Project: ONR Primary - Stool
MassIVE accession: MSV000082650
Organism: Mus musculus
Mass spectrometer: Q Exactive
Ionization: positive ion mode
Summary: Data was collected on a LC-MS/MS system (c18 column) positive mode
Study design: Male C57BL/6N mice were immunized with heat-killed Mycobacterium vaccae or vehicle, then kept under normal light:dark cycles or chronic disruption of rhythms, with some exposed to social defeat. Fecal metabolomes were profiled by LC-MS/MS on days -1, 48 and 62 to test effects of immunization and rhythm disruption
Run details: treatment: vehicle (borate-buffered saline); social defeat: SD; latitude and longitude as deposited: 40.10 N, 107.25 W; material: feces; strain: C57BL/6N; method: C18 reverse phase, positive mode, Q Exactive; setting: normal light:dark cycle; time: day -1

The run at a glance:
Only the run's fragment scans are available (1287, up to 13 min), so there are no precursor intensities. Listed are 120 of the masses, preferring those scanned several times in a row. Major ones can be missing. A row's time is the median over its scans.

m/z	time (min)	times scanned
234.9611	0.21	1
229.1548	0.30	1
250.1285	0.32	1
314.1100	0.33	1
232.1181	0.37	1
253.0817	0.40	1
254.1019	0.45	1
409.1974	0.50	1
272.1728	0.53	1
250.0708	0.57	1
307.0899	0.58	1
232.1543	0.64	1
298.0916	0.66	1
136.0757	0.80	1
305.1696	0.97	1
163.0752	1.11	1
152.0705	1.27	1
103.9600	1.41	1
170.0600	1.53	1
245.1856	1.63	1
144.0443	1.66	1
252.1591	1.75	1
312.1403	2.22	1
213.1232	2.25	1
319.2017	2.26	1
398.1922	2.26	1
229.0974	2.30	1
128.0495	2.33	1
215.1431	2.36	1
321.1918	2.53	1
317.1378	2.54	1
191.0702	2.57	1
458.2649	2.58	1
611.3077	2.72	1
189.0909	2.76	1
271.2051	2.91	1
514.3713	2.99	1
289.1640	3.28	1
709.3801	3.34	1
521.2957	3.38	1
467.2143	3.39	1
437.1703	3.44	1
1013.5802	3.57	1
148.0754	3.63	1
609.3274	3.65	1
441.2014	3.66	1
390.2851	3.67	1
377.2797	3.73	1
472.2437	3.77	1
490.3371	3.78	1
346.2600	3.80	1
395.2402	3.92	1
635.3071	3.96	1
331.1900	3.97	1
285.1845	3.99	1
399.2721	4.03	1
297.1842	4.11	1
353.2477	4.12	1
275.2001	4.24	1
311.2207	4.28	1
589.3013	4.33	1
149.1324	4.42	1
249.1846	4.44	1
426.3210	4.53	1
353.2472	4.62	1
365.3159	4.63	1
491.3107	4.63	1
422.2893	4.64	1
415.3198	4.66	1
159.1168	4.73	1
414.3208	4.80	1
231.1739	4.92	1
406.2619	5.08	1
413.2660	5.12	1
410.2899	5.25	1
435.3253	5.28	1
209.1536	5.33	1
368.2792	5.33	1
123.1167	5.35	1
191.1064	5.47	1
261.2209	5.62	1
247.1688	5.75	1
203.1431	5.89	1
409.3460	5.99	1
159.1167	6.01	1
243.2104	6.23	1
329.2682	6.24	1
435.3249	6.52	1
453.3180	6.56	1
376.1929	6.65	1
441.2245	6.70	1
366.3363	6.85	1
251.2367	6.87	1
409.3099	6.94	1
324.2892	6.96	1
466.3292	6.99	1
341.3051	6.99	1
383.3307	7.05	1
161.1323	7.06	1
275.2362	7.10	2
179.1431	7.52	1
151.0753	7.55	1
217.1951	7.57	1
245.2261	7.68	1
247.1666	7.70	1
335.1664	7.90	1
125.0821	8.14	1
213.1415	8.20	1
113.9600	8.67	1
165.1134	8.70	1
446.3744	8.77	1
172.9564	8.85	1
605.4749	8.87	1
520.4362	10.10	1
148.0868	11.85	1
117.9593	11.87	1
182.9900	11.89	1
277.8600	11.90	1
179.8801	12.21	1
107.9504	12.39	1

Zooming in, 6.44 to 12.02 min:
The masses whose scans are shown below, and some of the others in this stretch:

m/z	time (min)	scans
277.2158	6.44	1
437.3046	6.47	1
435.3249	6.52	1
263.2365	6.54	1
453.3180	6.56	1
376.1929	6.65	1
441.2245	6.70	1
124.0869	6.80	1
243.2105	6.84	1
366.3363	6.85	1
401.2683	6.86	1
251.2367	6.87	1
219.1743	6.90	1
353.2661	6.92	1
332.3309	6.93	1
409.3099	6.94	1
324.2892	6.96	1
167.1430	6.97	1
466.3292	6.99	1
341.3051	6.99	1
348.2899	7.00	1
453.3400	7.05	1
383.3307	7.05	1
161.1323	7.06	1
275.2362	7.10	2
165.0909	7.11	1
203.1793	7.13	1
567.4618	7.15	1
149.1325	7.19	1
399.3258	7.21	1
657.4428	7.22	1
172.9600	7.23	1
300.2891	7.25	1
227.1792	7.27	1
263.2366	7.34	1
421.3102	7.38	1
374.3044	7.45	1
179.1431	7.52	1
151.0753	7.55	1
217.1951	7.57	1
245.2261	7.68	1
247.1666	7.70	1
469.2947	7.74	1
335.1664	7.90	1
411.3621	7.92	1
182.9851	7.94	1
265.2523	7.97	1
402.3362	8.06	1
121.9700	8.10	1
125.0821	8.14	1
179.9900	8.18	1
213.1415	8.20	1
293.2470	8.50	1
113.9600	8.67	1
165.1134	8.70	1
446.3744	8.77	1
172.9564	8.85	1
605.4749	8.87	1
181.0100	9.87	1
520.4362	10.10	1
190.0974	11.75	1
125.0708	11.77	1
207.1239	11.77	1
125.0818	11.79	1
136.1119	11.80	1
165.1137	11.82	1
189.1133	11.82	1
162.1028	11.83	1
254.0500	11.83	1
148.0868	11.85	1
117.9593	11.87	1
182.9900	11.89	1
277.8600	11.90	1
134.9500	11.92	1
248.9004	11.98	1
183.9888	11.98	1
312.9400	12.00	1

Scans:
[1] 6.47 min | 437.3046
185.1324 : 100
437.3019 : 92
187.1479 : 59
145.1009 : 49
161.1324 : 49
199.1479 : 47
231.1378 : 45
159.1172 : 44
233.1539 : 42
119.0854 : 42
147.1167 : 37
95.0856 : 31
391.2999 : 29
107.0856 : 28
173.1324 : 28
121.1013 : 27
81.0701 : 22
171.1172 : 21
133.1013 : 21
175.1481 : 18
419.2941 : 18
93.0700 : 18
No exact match. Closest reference: Radiclonic acid, CCC(C)CC(C)CC(CO)CC(C)C=C(C)C=C(CC(C)C(=O)O)C(=O)O ([M+H-2H2O]+ 361.2737), shifted by +76.0313 (+C6H4). That gives C29H41O3+. The scaffold is a hypothesis.
Peaks:
  m/z 81.0701 C6H9+
  m/z 93.0700 C7H9+
  m/z 95.0856 C7H11+
  m/z 107.0856 C8H11+
  m/z 119.0854 C9H11+
  m/z 121.1013 C9H13+
  m/z 133.1013 C10H13+
  m/z 145.1009 C11H13+
  m/z 147.1167 C11H15+
  m/z 159.1172 C12H15+
  m/z 161.1324 C12H17+
  m/z 171.1172 C13H15+
  m/z 173.1324 C13H17+
  m/z 185.1324 C14H17+
  m/z 187.1479 C14H19+
  m/z 199.1479 C15H19+
  m/z 231.1378 C15H19O2+
  m/z 391.2999 C28H39O+
  m/z 419.2941 C29H39O2+
  m/z 437.3019 C29H41O3+ (precursor)

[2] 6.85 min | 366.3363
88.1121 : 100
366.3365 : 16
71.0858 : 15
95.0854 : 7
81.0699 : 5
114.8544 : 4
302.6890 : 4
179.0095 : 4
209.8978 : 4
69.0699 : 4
C23H44NO2+; most likely C23H43NO2 as [M+H]+. No structure assigned. Estimated probability 0.80.
Structure candidates for C23H43NO2 [M+H]+, most likely first:
  48% N-pentyl-11-[(2S,3R)-3-pentyloxiran-2-yl]undec-9-enamide, CCCCCNC(=O)CCCCCCCC=CCC1OC1CCCCC
  52% other
Peaks:
  m/z 71.0858 C5H11+
  m/z 81.0699 C6H9+
  m/z 88.1121 C5H14N+
  m/z 95.0854 C7H11+
  m/z 366.3365 C23H44NO2+ (precursor)

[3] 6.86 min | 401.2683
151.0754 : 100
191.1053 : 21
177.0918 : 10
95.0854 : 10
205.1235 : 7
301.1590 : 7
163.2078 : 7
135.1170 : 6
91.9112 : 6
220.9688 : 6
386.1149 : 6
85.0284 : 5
C25H37O4+; most likely C25H36O4 as [M+H]+. No structure assigned. Estimated probability 0.91. Likely class: Prenol lipids.
Structure candidates for C25H36O4 [M+H]+, most likely first:
  51% 11'-carboxy-gamma-tocotrienol, CC(=CCCC1(C)CCc2cc(O)c(C)c(C)c2O1)CCC=C(C)CCC(=O)O
  8% CCCOC(=O)C(C)=CCCC(C)=CCCC1(C)CCc2cc(O)cc(C)c2O1
  41% other
Peaks:
  m/z 85.0284 C4H5O2+
  m/z 95.0854 C7H11+
  m/z 135.1170 C10H15+
  m/z 151.0754 C9H11O2+
  m/z 177.0918 C11H13O2+

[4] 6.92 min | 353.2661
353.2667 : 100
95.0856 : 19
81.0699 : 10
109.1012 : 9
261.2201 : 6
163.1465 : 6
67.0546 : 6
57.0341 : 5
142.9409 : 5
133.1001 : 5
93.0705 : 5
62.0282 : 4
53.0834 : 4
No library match. Formula: undetermined. Fragments with one fitting formula: 109.1012 C8H13+, 95.0856 C7H11+, 81.0699 C6H9+, 67.0546 C5H7+, 57.0341 C3H5O+.

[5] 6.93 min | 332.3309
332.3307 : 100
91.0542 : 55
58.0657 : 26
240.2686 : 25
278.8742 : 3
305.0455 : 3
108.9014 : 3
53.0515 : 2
Composition C23H42N+; not identified further. Estimated probability 1.00. Likely class: Benzene and substituted derivatives.
Peaks:
  m/z 58.0657 C3H8N+
  m/z 91.0542 C7H7+
  m/z 240.2686 C16H34N+
  m/z 332.3307 C23H42N+ (precursor)

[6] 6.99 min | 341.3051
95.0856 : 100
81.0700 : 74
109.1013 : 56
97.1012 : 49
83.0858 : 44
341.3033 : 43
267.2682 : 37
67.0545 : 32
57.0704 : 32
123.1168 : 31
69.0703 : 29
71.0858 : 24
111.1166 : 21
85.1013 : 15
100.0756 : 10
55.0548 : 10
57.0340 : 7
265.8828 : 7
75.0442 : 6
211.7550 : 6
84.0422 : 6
Composition C21H41O3+; not identified further. Estimated probability 1.00.
Peaks:
  m/z 55.0548 C4H7+
  m/z 57.0340 C3H5O+
  m/z 57.0704 C4H9+
  m/z 67.0545 C5H7+
  m/z 69.0703 C5H9+
  m/z 71.0858 C5H11+
  m/z 75.0442 C3H7O2+
  m/z 81.0700 C6H9+
  m/z 83.0858 C6H11+
  m/z 85.1013 C6H13+
  m/z 95.0856 C7H11+
  m/z 97.1012 C7H13+
  m/z 109.1013 C8H13+
  m/z 111.1166 C8H15+
  m/z 123.1168 C9H15+
  m/z 267.2682 C18H35O+
  m/z 341.3033 C21H41O3+ (precursor)

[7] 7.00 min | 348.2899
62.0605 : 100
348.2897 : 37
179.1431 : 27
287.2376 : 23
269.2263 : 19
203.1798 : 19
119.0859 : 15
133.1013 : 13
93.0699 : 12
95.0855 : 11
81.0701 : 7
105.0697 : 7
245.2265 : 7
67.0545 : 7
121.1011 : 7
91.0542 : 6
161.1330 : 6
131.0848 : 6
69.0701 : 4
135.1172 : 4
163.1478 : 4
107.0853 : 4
[M+H]+ of NAE 20:4, C22H37NO2 (rule-based lipid annotation). Double-bond position and branching are not determined.
Peaks:
  m/z 62.0605 C2H8NO+
  m/z 67.0545 C5H7+
  m/z 69.0701 C5H9+
  m/z 81.0701 C6H9+
  m/z 91.0542 C7H7+
  m/z 93.0699 C7H9+
  m/z 95.0855 C7H11+
  m/z 105.0697 C8H9+
  m/z 119.0859 C9H11+
  m/z 121.1011 C9H13+
  m/z 131.0848 C10H11+
  m/z 133.1013 C10H13+
  m/z 135.1172 C10H15+
  m/z 161.1330 C12H17+
  m/z 179.1431 C12H19O+
  m/z 203.1798 C15H23+
  m/z 245.2265 C18H29+
  m/z 269.2263 C20H29+
  m/z 287.2376 C20H31O+
  m/z 348.2897 C22H38NO2+ (precursor)

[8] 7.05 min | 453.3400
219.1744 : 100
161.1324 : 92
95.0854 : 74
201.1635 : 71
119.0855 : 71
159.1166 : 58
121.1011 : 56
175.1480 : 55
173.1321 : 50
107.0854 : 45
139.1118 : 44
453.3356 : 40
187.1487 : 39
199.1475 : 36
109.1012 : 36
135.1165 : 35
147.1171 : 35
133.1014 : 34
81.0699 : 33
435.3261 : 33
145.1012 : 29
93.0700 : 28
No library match. Ranked ion formulas (unconfirmed): C23H49O8+, score 0.42; C27H49O3S+, score 0.38. Fragments with one fitting formula: 173.1321 C13H17+, 161.1324 C12H17+, 159.1166 C12H15+, 147.1171 C11H15+, 145.1012 C11H13+, 139.1118 C9H15O+, 135.1165 C10H15+, 133.1014 C10H13+, 121.1011 C9H13+, 119.0855 C9H11+, 109.1012 C8H13+, 107.0854 C8H11+, 95.0854 C7H11+, 93.0700 C7H9+, 81.0699 C6H9+.

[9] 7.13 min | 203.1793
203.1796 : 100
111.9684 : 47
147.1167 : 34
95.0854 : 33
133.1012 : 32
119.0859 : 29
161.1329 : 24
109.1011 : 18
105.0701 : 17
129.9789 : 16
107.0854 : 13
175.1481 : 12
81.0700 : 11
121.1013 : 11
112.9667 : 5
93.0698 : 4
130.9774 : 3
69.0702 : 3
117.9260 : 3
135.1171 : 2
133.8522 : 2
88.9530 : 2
Composition C15H23+; not identified further. Estimated probability 1.00.
Peaks:
  m/z 69.0702 C5H9+
  m/z 81.0700 C6H9+
  m/z 93.0698 C7H9+
  m/z 95.0854 C7H11+
  m/z 105.0701 C8H9+
  m/z 107.0854 C8H11+
  m/z 109.1011 C8H13+
  m/z 119.0859 C9H11+
  m/z 121.1013 C9H13+
  m/z 133.1012 C10H13+
  m/z 135.1171 C10H15+
  m/z 147.1167 C11H15+
  m/z 161.1329 C12H17+
  m/z 175.1481 C13H19+
  m/z 203.1796 C15H23+ (precursor)

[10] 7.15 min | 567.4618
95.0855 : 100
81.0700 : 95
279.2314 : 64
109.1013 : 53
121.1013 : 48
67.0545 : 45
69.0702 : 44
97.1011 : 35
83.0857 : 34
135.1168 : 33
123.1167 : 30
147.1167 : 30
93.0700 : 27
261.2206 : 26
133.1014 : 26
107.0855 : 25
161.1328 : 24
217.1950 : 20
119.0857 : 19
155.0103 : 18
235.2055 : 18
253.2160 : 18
Ion formula probably C34H63O6+. Estimated probability 0.53.
Peaks:
  m/z 67.0545 C5H7+
  m/z 69.0702 C5H9+
  m/z 81.0700 C6H9+
  m/z 83.0857 C6H11+
  m/z 93.0700 C7H9+
  m/z 95.0855 C7H11+
  m/z 97.1011 C7H13+
  m/z 107.0855 C8H11+
  m/z 109.1013 C8H13+
  m/z 119.0857 C9H11+
  m/z 121.1013 C9H13+
  m/z 123.1167 C9H15+
  m/z 133.1014 C10H13+
  m/z 135.1168 C10H15+
  m/z 147.1167 C11H15+
  m/z 161.1328 C12H17+
  m/z 217.1950 C16H25+
  m/z 235.2055 C16H27O+
  m/z 253.2160 C16H29O2+
  m/z 261.2206 C18H29O+
  m/z 279.2314 C18H31O2+

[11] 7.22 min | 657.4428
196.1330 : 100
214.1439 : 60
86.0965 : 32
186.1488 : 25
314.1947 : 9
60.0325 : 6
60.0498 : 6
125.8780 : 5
Neutral formula C33H57N3O9 ([M+NH4]+); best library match Enniatin B, SMILES CC(C)C1OC(=O)C(C(C)C)N(C)C(=O)C(C(C)C)OC(=O)C(C(C)C)N(C)C(=O)C(C(C)C)OC(=O)C(C(C)C)N(C)C1=O. Compound class: Peptidomimetics.
Peaks:
  m/z 86.0965 C5H12N+
  m/z 186.1488 C10H20NO2+
  m/z 196.1330 C11H18NO2+
  m/z 214.1439 C11H20NO3+

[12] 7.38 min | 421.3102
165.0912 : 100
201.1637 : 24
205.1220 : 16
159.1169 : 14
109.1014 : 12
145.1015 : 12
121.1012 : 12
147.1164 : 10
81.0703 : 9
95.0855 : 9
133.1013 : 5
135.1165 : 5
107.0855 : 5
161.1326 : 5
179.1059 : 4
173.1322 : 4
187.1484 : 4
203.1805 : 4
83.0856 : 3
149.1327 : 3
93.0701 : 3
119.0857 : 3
Ion formula probably C29H41O2+. Estimated probability 0.76.
Structure candidates, most likely first:
  19% CC(C)=CCCC(C)=CC=CC(C)=CC=CC1(C)CCc2c(C)c(O)c(C)c(C)c2O1 as [M+H]+
  5% COc1cc(C)c(OC)c(CC=C(C)CC(O)C=C(C)CCC=C(C)C(O)CC=C(C)C)c1 as [M+H-2H2O]+ (in silico)
  3% CC(=CCCC(C)=CCCC1(C)CCc2c(C)c(O)c(C)c(C)c2O1)CCC=C(CO)CO as [M+H-2H2O]+
  73% other
Peaks:
  m/z 81.0703 C6H9+
  m/z 95.0855 C7H11+
  m/z 107.0855 C8H11+
  m/z 109.1014 C8H13+
  m/z 121.1012 C9H13+
  m/z 133.1013 C10H13+
  m/z 135.1165 C10H15+
  m/z 145.1015 C11H13+
  m/z 147.1164 C11H15+
  m/z 159.1169 C12H15+
  m/z 161.1326 C12H17+
  m/z 165.0912 C10H13O2+
  m/z 173.1322 C13H17+
  m/z 179.1059 C11H15O2+
  m/z 201.1637 C15H21+
  m/z 205.1220 C13H17O2+

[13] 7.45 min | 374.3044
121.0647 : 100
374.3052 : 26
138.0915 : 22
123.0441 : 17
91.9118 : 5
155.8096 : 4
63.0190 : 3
C24H40NO2+; most likely C24H39NO2 as [M+H]+. No structure assigned. Estimated probability 0.80.
Peaks:
  m/z 121.0647 C8H9O+
  m/z 123.0441 C7H7O2+
  m/z 138.0915 C8H12NO+
  m/z 374.3052 C24H40NO2+ (precursor)

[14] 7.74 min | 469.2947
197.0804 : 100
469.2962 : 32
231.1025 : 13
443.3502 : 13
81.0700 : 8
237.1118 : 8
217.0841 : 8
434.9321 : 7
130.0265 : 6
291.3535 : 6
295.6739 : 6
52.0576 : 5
Ion formula probably C29H41O5+. Estimated probability 0.77.
Peaks:
  m/z 81.0700 C6H9+
  m/z 197.0804 C10H13O4+
  m/z 231.1025 C14H15O3+
  m/z 237.1118 C13H17O4+
  m/z 469.2962 C29H41O5+ (precursor)

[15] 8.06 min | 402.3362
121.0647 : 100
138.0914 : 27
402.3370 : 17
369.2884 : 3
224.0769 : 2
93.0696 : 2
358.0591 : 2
C26H44NO2+; most likely C26H43NO2 as [M+H]+. No structure assigned. Estimated probability 0.94. Likely class: Phenols.
Peaks:
  m/z 121.0647 C8H9O+
  m/z 138.0914 C8H12NO+
  m/z 402.3370 C26H44NO2+ (precursor)

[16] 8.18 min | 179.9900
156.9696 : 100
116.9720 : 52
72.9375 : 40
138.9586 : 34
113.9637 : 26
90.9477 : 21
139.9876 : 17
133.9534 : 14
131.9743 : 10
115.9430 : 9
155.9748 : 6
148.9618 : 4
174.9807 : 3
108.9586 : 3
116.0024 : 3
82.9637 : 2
Likely inorganic or metal-containing ion. Estimated probability 0.80.

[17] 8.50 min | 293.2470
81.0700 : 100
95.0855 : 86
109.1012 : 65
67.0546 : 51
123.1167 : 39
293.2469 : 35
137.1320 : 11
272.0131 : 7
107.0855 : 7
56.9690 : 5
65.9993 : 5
Composition C19H33O2+; not identified further. Estimated probability 1.00. Likely class: Fatty Acyls.
Peaks:
  m/z 67.0546 C5H7+
  m/z 81.0700 C6H9+
  m/z 95.0855 C7H11+
  m/z 107.0855 C8H11+
  m/z 109.1012 C8H13+
  m/z 123.1167 C9H15+
  m/z 137.1320 C10H17+
  m/z 293.2469 C19H33O2+ (precursor)

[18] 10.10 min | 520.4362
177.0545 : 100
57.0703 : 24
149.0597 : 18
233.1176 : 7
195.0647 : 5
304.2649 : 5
C32H58NO4+; most likely C32H54O4 as [M+NH4]+. No structure assigned. Estimated probability 0.99.
Peaks:
  m/z 57.0703 C4H9+
  m/z 149.0597 C9H9O2+
  m/z 177.0545 C10H9O3+
  m/z 195.0647 C10H11O4+
  m/z 233.1176 C14H17O3+

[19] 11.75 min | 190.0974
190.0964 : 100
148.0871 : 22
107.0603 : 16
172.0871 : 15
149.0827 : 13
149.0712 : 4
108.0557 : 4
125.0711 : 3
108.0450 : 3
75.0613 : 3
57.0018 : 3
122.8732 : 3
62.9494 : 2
C10H12N3O+; most likely C10H11N3O as [M+H]+. No structure assigned. Estimated probability 0.76.
Structure candidates for C10H11N3O [M+H]+, most likely first:
  10% Cc1cc(C)n2c(=O)cc(C)nc2n1 (in silico)
  90% other
Peaks:
  m/z 107.0603 C6H7N2+
  m/z 108.0450 C6H6NO+
  m/z 108.0557 C5H6N3+
  m/z 125.0711 C6H9N2O+
  m/z 148.0871 C8H10N3+
  m/z 149.0712 C8H9N2O+
  m/z 149.0827 C9H11NO+•
  m/z 172.0871 C10H10N3+
  m/z 190.0964 C10H12N3O+ (precursor)

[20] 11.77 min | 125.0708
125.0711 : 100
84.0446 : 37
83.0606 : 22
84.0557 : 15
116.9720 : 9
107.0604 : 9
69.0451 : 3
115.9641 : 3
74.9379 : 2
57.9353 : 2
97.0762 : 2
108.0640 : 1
Composition C6H9N2O+; not identified further. Estimated probability 0.99.
Peaks:
  m/z 69.0451 C3H5N2+
  m/z 83.0606 C4H7N2+
  m/z 84.0446 C4H6NO+
  m/z 97.0762 C5H9N2+
  m/z 107.0604 C6H7N2+
  m/z 125.0711 C6H9N2O+ (precursor)

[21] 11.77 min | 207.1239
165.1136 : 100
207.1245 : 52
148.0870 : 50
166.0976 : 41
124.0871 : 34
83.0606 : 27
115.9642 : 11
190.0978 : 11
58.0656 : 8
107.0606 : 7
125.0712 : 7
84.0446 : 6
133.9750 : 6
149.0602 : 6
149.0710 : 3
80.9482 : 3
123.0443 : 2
Comes out with scan 19, and the two masses fit one molecule, C10H11N3O, as [M+H]+ there and [M+NH4]+ here. That would make the ion C10H15N4O+.
Peaks:
  m/z 58.0656 C3H8N+
  m/z 83.0606 C4H7N2+
  m/z 84.0446 C4H6NO+
  m/z 107.0606 C6H7N2+
  m/z 124.0871 C6H10N3+
  m/z 125.0712 C6H9N2O+
  m/z 148.0870 C8H10N3+
  m/z 165.1136 C8H13N4+
  m/z 166.0976 C8H12N3O+
  m/z 190.0978 C10H12N3O+
  m/z 207.1245 C10H15N4O+ (precursor)

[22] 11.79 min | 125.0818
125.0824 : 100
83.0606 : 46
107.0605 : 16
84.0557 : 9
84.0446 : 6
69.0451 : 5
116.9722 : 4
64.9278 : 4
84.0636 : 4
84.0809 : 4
C5H9N4+; most likely C5H8N4 as [M+H]+. No structure assigned. Estimated probability 0.91.
Structure candidates for C5H8N4 [M+H]+, most likely first:
  22% 4,6-dimethyl-1,3,5-triazin-2-amine, Cc1nc(C)nc(N)n1
  78% other
Peaks:
  m/z 69.0451 C3H5N2+
  m/z 83.0606 C4H7N2+
  m/z 84.0557 C3H6N3+
  m/z 125.0824 C5H9N4+ (precursor)

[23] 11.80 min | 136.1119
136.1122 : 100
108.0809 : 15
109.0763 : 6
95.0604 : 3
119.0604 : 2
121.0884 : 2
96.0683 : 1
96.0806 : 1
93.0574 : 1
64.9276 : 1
Composition C9H14N+; not identified further. Estimated probability 0.94.
Peaks:
  m/z 96.0806 C6H10N+
  m/z 108.0809 C7H10N+
  m/z 121.0884 C8H11N+•
  m/z 136.1122 C9H14N+ (precursor)

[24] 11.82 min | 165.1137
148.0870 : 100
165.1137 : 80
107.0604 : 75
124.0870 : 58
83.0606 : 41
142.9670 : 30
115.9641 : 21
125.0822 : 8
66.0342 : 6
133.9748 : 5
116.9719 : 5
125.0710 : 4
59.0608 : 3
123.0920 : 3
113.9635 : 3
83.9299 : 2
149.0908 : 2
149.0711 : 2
Composition C8H13N4+; not identified further. Estimated probability 1.00.
Peaks:
  m/z 66.0342 C4H4N+
  m/z 83.0606 C4H7N2+
  m/z 107.0604 C6H7N2+
  m/z 124.0870 C6H10N3+
  m/z 125.0822 C5H9N4+
  m/z 148.0870 C8H10N3+
  m/z 165.1137 C8H13N4+ (precursor)

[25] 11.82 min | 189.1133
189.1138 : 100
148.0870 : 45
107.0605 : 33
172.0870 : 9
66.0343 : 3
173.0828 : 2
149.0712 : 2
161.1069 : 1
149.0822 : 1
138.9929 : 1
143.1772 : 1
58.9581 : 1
Composition C10H13N4+; not identified further. Estimated probability 0.99.
Peaks:
  m/z 66.0343 C4H4N+
  m/z 107.0605 C6H7N2+
  m/z 148.0870 C8H10N3+
  m/z 172.0870 C10H10N3+
  m/z 173.0828 C9H9N4+
  m/z 189.1138 C10H13N4+ (precursor)

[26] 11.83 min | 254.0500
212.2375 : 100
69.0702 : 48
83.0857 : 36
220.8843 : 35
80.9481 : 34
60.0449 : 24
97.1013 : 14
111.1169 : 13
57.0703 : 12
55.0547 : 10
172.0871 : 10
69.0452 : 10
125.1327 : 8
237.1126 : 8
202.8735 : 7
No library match. Formula: undetermined. Fragments with one fitting formula: 69.0702 C5H9+, 60.0449 C2H6NO+, 57.0703 C4H9+, 55.0547 C4H7+.

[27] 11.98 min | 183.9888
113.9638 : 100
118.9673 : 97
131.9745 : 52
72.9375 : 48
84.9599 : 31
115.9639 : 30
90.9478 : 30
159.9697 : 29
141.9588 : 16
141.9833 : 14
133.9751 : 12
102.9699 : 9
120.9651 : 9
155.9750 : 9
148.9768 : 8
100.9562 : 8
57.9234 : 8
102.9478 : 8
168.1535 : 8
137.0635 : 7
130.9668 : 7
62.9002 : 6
Likely inorganic or metal-containing ion. Estimated probability 0.80.

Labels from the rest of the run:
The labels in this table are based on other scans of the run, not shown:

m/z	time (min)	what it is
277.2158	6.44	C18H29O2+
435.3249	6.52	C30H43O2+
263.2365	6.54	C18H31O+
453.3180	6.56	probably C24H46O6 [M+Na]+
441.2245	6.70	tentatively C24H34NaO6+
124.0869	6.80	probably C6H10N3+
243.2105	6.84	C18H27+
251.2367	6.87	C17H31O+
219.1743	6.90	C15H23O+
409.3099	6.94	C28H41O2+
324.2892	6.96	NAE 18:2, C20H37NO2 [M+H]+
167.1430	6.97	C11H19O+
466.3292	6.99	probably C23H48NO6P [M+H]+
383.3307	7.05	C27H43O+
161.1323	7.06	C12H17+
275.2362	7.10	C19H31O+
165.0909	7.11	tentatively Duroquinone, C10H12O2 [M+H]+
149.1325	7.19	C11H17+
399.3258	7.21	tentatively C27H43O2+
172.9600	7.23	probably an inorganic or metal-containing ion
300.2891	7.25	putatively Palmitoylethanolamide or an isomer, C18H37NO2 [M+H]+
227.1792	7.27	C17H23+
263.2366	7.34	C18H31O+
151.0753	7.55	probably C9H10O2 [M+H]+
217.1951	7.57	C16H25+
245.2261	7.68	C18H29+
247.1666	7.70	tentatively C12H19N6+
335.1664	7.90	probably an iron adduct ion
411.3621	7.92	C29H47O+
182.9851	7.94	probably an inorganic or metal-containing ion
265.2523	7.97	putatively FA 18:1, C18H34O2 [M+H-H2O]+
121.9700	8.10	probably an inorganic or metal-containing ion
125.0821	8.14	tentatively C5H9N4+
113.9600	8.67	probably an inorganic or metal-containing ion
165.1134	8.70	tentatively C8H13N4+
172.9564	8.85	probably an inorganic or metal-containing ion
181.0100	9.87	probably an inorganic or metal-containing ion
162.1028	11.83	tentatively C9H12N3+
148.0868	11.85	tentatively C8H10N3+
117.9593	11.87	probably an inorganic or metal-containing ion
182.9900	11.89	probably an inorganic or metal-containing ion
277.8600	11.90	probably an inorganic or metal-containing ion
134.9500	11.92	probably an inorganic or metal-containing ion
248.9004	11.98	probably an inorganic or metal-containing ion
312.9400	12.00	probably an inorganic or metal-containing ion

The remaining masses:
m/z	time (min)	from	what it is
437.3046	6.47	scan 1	C29H41O3+
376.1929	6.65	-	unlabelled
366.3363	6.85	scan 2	probably C23H43NO2 [M+H]+
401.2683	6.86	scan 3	probably C25H36O4 [M+H]+
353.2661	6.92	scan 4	unlabelled
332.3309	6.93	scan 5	C23H42N+
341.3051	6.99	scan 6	C21H41O3+
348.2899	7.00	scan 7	NAE 20:4, C22H37NO2 [M+H]+
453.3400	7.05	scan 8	unlabelled
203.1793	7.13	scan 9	C15H23+
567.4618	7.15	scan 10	tentatively C34H63O6+
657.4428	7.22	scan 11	putatively Enniatin B, C33H57N3O9 [M+NH4]+
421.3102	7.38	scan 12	tentatively C29H41O2+
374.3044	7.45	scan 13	probably C24H39NO2 [M+H]+
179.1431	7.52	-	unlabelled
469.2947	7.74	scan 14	tentatively C29H41O5+
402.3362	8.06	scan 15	probably C26H43NO2 [M+H]+
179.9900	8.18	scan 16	probably an inorganic or metal-containing ion
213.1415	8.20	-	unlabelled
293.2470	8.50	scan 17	C19H33O2+
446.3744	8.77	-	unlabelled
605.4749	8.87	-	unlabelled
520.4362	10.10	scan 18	probably C32H54O4 [M+NH4]+
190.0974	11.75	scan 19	probably C10H11N3O [M+H]+
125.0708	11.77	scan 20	C6H9N2O+
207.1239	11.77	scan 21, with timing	probably [M+NH4]+ of the molecule that gives 190.0974 (C10H11N3O)
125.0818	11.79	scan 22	probably C5H8N4 [M+H]+
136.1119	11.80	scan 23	C9H14N+
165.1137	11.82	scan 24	C8H13N4+
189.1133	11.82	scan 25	C10H13N4+
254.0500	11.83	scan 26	unlabelled
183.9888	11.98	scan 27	probably an inorganic or metal-containing ion

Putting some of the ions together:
- At 11.75 min, 2 masses probably come from one molecule, C10H11N3O: 190.0974 [M+H]+ and 207.1239 [M+NH4]+.